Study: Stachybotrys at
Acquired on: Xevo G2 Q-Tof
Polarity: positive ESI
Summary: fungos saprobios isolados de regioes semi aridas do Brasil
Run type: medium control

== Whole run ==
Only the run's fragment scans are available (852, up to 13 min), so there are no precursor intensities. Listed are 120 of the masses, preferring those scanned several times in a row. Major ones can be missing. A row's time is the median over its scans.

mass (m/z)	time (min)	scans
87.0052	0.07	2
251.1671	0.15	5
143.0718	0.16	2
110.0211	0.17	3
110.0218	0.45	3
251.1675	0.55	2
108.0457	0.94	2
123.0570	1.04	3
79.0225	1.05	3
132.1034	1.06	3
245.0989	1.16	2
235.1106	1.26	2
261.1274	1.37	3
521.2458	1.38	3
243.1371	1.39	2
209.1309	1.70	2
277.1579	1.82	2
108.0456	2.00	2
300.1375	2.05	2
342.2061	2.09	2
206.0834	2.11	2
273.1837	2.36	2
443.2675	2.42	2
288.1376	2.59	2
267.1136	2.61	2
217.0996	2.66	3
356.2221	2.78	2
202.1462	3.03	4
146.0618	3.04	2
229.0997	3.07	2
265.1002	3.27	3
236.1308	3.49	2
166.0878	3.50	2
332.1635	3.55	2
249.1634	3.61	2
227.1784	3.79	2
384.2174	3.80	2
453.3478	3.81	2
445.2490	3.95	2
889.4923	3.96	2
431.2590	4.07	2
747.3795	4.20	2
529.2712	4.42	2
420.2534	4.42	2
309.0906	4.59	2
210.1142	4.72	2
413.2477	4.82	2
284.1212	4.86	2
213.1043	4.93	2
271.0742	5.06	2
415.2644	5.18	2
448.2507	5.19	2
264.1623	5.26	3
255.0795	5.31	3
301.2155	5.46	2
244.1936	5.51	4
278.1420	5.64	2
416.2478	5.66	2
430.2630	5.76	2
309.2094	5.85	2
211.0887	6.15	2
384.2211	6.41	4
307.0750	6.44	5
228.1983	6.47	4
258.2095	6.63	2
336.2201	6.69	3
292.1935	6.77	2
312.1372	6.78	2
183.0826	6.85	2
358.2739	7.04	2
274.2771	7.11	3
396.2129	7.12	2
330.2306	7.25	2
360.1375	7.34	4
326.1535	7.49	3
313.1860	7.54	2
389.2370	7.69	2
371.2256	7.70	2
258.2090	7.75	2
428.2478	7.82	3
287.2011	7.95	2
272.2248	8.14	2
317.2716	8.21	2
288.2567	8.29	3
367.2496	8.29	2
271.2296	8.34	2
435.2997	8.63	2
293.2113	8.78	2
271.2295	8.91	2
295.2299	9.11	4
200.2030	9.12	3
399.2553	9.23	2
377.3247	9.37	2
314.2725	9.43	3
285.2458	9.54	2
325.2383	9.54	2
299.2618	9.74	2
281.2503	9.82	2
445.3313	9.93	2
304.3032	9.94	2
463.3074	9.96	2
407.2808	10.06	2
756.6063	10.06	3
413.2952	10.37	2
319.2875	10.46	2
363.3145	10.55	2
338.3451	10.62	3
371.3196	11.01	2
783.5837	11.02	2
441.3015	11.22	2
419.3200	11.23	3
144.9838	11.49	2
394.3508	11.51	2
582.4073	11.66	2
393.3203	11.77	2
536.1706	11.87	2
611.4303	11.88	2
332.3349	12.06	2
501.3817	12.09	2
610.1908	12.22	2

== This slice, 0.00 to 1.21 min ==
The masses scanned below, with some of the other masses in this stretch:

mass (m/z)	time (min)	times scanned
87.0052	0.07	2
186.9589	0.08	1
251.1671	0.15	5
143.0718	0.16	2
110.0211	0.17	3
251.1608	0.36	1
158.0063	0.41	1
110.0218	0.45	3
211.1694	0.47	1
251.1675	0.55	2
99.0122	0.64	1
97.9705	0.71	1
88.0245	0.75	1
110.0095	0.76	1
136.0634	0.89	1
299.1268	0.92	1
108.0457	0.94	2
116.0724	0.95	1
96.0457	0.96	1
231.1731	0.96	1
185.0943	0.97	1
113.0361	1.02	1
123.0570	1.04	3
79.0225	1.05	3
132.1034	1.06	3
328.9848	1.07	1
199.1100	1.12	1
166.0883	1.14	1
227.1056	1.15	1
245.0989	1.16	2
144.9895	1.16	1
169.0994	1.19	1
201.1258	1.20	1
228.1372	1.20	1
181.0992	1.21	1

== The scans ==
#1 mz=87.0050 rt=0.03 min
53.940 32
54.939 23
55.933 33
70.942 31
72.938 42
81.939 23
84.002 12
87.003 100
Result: Reads as inorganic or metal-containing ion.

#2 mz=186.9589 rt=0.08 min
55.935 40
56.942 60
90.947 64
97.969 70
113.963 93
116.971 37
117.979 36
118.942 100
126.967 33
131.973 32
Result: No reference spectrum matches. Formula: undetermined.

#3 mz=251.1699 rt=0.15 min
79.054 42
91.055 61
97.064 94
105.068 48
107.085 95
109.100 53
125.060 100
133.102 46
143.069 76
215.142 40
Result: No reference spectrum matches. Formula candidates: C12H27O3S+ 0.25.

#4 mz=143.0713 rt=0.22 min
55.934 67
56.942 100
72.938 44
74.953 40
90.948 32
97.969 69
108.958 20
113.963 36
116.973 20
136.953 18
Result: Tentative composition C7H11O3+. Some main peaks are unassigned, so the spectrum may be mixed.

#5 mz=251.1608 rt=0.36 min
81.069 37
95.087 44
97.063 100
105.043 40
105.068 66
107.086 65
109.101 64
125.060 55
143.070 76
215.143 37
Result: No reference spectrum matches. Formula: undetermined. Fragments with one fitting formula: 109.101 C8H13+.

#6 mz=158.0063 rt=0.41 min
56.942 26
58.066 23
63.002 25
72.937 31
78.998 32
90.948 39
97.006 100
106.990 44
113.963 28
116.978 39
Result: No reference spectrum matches. Formula: undetermined.

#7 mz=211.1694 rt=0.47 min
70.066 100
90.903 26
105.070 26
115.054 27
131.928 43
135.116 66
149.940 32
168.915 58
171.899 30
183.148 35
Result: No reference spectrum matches. Formula: undetermined. Fragments with one fitting formula: 135.116 C10H15+.

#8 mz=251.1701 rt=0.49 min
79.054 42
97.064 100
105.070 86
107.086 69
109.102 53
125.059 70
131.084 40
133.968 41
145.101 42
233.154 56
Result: Tentative composition C12H27O3S+.

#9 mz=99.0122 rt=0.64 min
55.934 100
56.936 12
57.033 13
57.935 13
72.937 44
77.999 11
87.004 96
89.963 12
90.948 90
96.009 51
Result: Reads as inorganic or metal-containing ion.

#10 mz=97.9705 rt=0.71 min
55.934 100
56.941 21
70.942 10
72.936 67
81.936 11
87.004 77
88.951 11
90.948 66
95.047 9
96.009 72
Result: Probably not a sample metabolite as such: iron adduct ion, FeC2H4N+.

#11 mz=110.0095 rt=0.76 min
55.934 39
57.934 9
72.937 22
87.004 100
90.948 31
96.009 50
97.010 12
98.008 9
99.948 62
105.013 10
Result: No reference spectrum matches. Formula: undetermined.

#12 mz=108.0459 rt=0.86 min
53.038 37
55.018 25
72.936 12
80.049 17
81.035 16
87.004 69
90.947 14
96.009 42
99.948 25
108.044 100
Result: Tentative composition C6H6NO+. Another ion of the same compound would help confirm this.

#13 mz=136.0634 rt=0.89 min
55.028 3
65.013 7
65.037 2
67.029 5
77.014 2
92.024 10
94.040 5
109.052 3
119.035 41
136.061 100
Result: Ion formula C5H6N5+; adduct and structure open.
Assigned peaks: 55.028 C2H3N2+ (loss of C3H3N3); 65.013 C3HN2+ (loss of C2H5N3); 67.029 C3H3N2+ (loss of C2H3N3); 77.014 C4HN2+ (loss of CH5N3); 92.024 C4H2N3+ (loss of CH4N2); 94.040 C4H4N3+ (loss of CH2N2); 109.052 C4H5N4+ (loss of HCN); 119.035 C5H3N4+ (loss of NH3); 136.061 precursor

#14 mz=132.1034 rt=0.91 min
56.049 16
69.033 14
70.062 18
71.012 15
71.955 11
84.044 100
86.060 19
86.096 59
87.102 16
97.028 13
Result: Ion C6H14NO2+, likely [M+H]+ of C6H13NO2; structure open.
Assigned peaks: 56.049 C3H6N+ (loss of C3H8O2); 69.033 C4H5O+; 71.012 C3H3O2+; 84.044 C4H6NO+; 86.060 C4H8NO+ (loss of C2H6O); 86.096 C5H12N+ (loss of CH2O2)

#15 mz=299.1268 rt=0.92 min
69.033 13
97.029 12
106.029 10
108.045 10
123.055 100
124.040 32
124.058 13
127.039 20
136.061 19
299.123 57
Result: Ion C13H19N2O6+, likely [M+H]+ of C13H18N2O6; structure open.
Assigned peaks: 69.033 C4H5O+; 97.029 C5H5O2+; 106.029 C6H4NO+; 108.045 C6H6NO+; 123.055 C6H7N2O+; 124.040 C6H6NO2+; 127.039 C6H7O3+; 136.061 C4H10NO4+; 299.123 precursor

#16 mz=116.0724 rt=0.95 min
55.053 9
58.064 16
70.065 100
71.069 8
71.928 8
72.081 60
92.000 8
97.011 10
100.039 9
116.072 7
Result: Ion C5H10NO2+, likely [M+H]+ of C5H9NO2; structure open.
Assigned peaks: 58.064 C3H8N+ (loss of C2H2O2); 70.065 C4H8N+ (loss of CH2O2); 72.081 C4H10N+ (loss of CO2); 100.039 C4H6NO2+ (loss of CH4); 116.072 precursor
Chance of each structure for C5H9NO2 [M+H]+: 0.16 Proline, O=C(O)C1CCCN1; 0.84 none of these

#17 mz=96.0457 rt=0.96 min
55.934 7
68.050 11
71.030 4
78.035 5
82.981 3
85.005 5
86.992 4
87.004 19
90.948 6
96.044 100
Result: Tentative composition C5H6NO+. This spectrum alone may not be enough to confirm it.

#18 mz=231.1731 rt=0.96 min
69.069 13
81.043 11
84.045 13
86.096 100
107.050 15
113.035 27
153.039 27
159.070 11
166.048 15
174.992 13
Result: Ion C11H23N2O3+, likely [M+H]+ of C11H22N2O3; structure open. A better scan would help confirm this.
Assigned peaks: 69.069 C5H9+; 86.096 C5H12N+; 107.050 C7H7O+; 113.035 C4H5N2O2+
Chance of each structure for C11H22N2O3 [M+H]+: 0.38 H-Ile-Val-OH, CCC(C)C(N)C(=O)NC(C(=O)O)C(C)C; 0.05 Leucylvaline, CC(C)CC(N)C(=O)NC(C(=O)O)C(C)C; 0.57 none of these

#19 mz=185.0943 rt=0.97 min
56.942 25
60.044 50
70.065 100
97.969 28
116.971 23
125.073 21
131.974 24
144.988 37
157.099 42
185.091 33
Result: Ion C8H13N2O3+, likely [M+H]+ of C8H12N2O3; structure open. Some main peaks are unassigned, so the spectrum may be mixed.

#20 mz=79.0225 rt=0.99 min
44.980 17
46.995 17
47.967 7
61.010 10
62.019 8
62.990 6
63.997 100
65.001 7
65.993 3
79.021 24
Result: [M+H]+ of C2H6OS: Dimethyl sulfoxide, C[S+](C)[O-]. Class: Sulfoxides.
Assigned peaks: 44.980 CHS+; 46.995 CH3S+ (loss of CH4O); 61.010 C2H5S+ (loss of H2O); 62.990 CH3OS+ (loss of CH4); 79.021 precursor
Chance of each structure for C2H6OS [M+H]+: 0.90 Dimethyl sulfoxide, C[S+](C)[O-]; 0.10 none of these

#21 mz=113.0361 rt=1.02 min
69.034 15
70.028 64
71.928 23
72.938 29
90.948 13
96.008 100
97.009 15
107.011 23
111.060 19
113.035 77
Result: Ion C4H5N2O2+, likely [M+H]+ of C4H4N2O2; structure open.
Assigned peaks: 70.028 C3H4NO+ (loss of HNCO); 96.008 C4H2NO2+ (loss of NH3); 113.035 precursor
Chance of each structure for C4H4N2O2 [M+H]+: 0.44 Uracil, O=c1cc[nH]c(=O)[nH]1; 0.56 none of these

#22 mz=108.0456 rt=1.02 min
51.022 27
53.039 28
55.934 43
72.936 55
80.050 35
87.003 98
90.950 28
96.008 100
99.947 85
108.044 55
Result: Tentative composition C6H6NO+. This spectrum alone may not be enough to confirm it. Some main peaks are unassigned, so the spectrum may be mixed.

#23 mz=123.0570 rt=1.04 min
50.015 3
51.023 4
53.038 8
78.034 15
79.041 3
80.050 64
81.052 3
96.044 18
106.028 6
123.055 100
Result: Putatively Nicotinamide (C6H6N2O, [M+H]+): NC(=O)c1cccnc1.
Assigned peaks: 51.023 C4H3+ (loss of C2H4N2O); 53.038 C4H5+ (loss of C2H2N2O); 78.034 C5H4N+ (loss of CH3NO); 80.050 C5H6N+ (loss of HNCO); 96.044 C5H6NO+ (loss of HCN); 106.028 C6H4NO+ (loss of NH3); 123.055 precursor

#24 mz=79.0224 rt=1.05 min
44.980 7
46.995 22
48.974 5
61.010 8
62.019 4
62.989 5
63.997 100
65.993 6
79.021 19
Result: [M+H]+ of C2H6OS: Dimethyl sulfoxide, C[S+](C)[O-]. Class: Sulfoxides.
Assigned peaks: 44.980 CHS+; 46.995 CH3S+ (loss of CH4O); 48.974 HOS+ (loss of C2H6); 61.010 C2H5S+ (loss of H2O); 62.989 CH3OS+ (loss of CH4); 79.021 precursor
Chance of each structure for C2H6OS [M+H]+: 0.91 Dimethyl sulfoxide, C[S+](C)[O-]; 0.09 none of these

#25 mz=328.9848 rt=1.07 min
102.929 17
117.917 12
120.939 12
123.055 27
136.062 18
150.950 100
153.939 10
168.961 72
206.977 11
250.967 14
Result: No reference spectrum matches. Formula candidates: C10H11FKN2O3S2+ 0.12.

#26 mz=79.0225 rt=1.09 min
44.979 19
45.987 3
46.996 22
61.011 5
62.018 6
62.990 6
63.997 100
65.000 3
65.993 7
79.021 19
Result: [M+H]+ of C2H6OS: Dimethyl sulfoxide, C[S+](C)[O-].
Assigned peaks: 44.979 CHS+; 46.996 CH3S+ (loss of CH4O); 61.011 C2H5S+ (loss of H2O); 62.990 CH3OS+ (loss of CH4); 79.021 precursor
Chance of each structure for C2H6OS [M+H]+: 0.91 Dimethyl sulfoxide, C[S+](C)[O-]; 0.09 none of these

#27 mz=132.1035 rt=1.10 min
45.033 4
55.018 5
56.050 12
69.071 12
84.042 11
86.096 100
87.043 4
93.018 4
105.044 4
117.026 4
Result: Ion C6H14NO2+, likely [M+H]+ of C6H13NO2; structure open.
Assigned peaks: 45.033 C2H5O+ (loss of C4H9NO); 55.018 C3H3O+; 56.050 C3H6N+ (loss of C3H8O2); 69.071 C5H9+ (loss of CH5NO2); 86.096 C5H12N+ (loss of CH2O2)
Chance of each structure for C6H13NO2 [M+H]+: 0.13 Leucine, CC(C)CC(N)C(=O)O; 0.09 Norleucine, CCCCC(N)C(=O)O; 0.04 Isoleucine, CCC(C)C(N)C(=O)O; 0.74 none of these

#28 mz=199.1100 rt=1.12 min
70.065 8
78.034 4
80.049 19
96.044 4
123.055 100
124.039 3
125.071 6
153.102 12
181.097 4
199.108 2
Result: Ion formula C9H15N2O3+; adduct and structure open.
Assigned peaks: 70.065 C4H8N+; 80.049 C5H6N+; 96.044 C5H6NO+; 123.055 C6H7N2O+ (loss of C3H8O2); 125.071 C6H9N2O+ (loss of C3H6O2); 153.102 C8H13N2O+ (loss of CH2O2); 199.108 precursor

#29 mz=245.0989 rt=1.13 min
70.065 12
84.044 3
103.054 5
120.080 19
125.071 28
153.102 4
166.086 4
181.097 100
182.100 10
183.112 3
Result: Tentatively Cyclo(L-Pro-OMet), C[S+]([O-])CCC1NC(=O)C2CCCN2C1=O or a related isomer (C10H16N2O3S, [M+H]+).
Assigned peaks: 70.065 C4H8N+; 103.054 C8H7+; 120.080 C8H10N+; 125.071 C6H9N2O+; 153.102 C8H13N2O+ (loss of C2H4O2S); 181.097 C9H13N2O2+ (loss of CH4OS)

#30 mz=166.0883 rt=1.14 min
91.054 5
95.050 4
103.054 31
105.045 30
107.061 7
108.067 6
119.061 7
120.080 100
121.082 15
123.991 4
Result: Ion C9H12NO2+, likely [M+H]+ of C9H11NO2; structure open.
Assigned peaks: 91.054 C7H7+ (loss of C2H5NO2); 95.050 C6H7O+ (loss of C3H5NO); 103.054 C8H7+ (loss of CH5NO2); 120.080 C8H10N+ (loss of CH2O2)
Chance of each structure for C9H11NO2 [M+H]+: 0.20 Phenylalanine, NC(Cc1ccccc1)C(=O)O; 0.80 none of these

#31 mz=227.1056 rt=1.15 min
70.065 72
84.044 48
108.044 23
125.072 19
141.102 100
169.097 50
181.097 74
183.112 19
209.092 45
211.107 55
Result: Ion C10H15N2O4+, likely [M+H]+ of C10H14N2O4; structure open.
Assigned peaks: 70.065 C4H8N+; 84.044 C4H6NO+; 108.044 C6H6NO+; 125.072 C6H9N2O+; 141.102 C7H13N2O+ (loss of C3H2O3); 169.097 C8H13N2O2+ (loss of C2H2O2); 181.097 C9H13N2O2+ (loss of CH2O2); 183.112 C9H15N2O2+ (loss of CO2); 209.092 C10H13N2O3+ (loss of H2O)
Chance of each structure for C10H14N2O4 [M+H]+: 0.50 Cyclo(Pro-Glu), O=C(O)CCC1NC(=O)C2CCCN2C1=O; 0.50 none of these

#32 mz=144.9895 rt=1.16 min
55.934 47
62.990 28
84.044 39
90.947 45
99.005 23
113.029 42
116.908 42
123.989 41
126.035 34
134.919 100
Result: Reads as inorganic or metal-containing ion. A better scan would help confirm this.

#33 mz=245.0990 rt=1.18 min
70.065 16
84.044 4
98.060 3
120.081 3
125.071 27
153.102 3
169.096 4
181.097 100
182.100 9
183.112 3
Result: Tentatively Cyclo(L-Pro-OMet), C[S+]([O-])CCC1NC(=O)C2CCCN2C1=O or a related isomer (C10H16N2O3S, [M+H]+).
Assigned peaks: 70.065 C4H8N+; 125.071 C6H9N2O+; 181.097 C9H13N2O2+ (loss of CH4OS)

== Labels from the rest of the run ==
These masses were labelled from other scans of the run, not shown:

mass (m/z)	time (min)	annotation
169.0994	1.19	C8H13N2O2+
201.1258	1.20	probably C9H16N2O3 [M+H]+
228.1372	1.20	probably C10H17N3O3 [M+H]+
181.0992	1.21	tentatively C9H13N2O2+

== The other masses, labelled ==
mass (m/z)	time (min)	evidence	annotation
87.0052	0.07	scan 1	probably an inorganic or metal-containing ion
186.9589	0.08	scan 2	unassigned
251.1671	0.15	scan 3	unassigned
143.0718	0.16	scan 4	tentatively C7H11O3+ (the spectrum may be mixed)
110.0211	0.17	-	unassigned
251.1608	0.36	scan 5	unassigned
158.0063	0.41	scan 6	unassigned
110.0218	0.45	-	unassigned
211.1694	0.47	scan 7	unassigned
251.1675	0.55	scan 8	tentatively C12H27O3S+
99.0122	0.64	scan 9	probably an inorganic or metal-containing ion
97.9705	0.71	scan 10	probably an iron adduct ion
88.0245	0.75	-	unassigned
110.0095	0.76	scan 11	unassigned
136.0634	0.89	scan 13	C5H6N5+
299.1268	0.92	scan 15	probably C13H18N2O6 [M+H]+
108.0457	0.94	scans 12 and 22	tentatively C6H6NO+
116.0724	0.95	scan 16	probably C5H9NO2 [M+H]+
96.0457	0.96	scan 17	tentatively C5H6NO+
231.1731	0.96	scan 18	probably C11H22N2O3 [M+H]+
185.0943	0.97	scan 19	probably C8H12N2O3 [M+H]+ (the spectrum may be mixed)
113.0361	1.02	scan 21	probably C4H4N2O2 [M+H]+
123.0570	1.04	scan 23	putatively Nicotinamide, C6H6N2O [M+H]+
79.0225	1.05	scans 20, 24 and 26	Dimethyl sulfoxide, C2H6OS [M+H]+, usually a lab contaminant
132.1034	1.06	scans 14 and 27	probably C6H13NO2 [M+H]+
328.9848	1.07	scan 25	unassigned
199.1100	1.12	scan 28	C9H15N2O3+
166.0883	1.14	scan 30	probably C9H11NO2 [M+H]+
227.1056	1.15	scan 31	probably C10H14N2O4 [M+H]+
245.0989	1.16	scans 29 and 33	tentatively Cyclo(L-Pro-OMet) or an isomer, C10H16N2O3S [M+H]+
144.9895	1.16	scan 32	probably an inorganic or metal-containing ion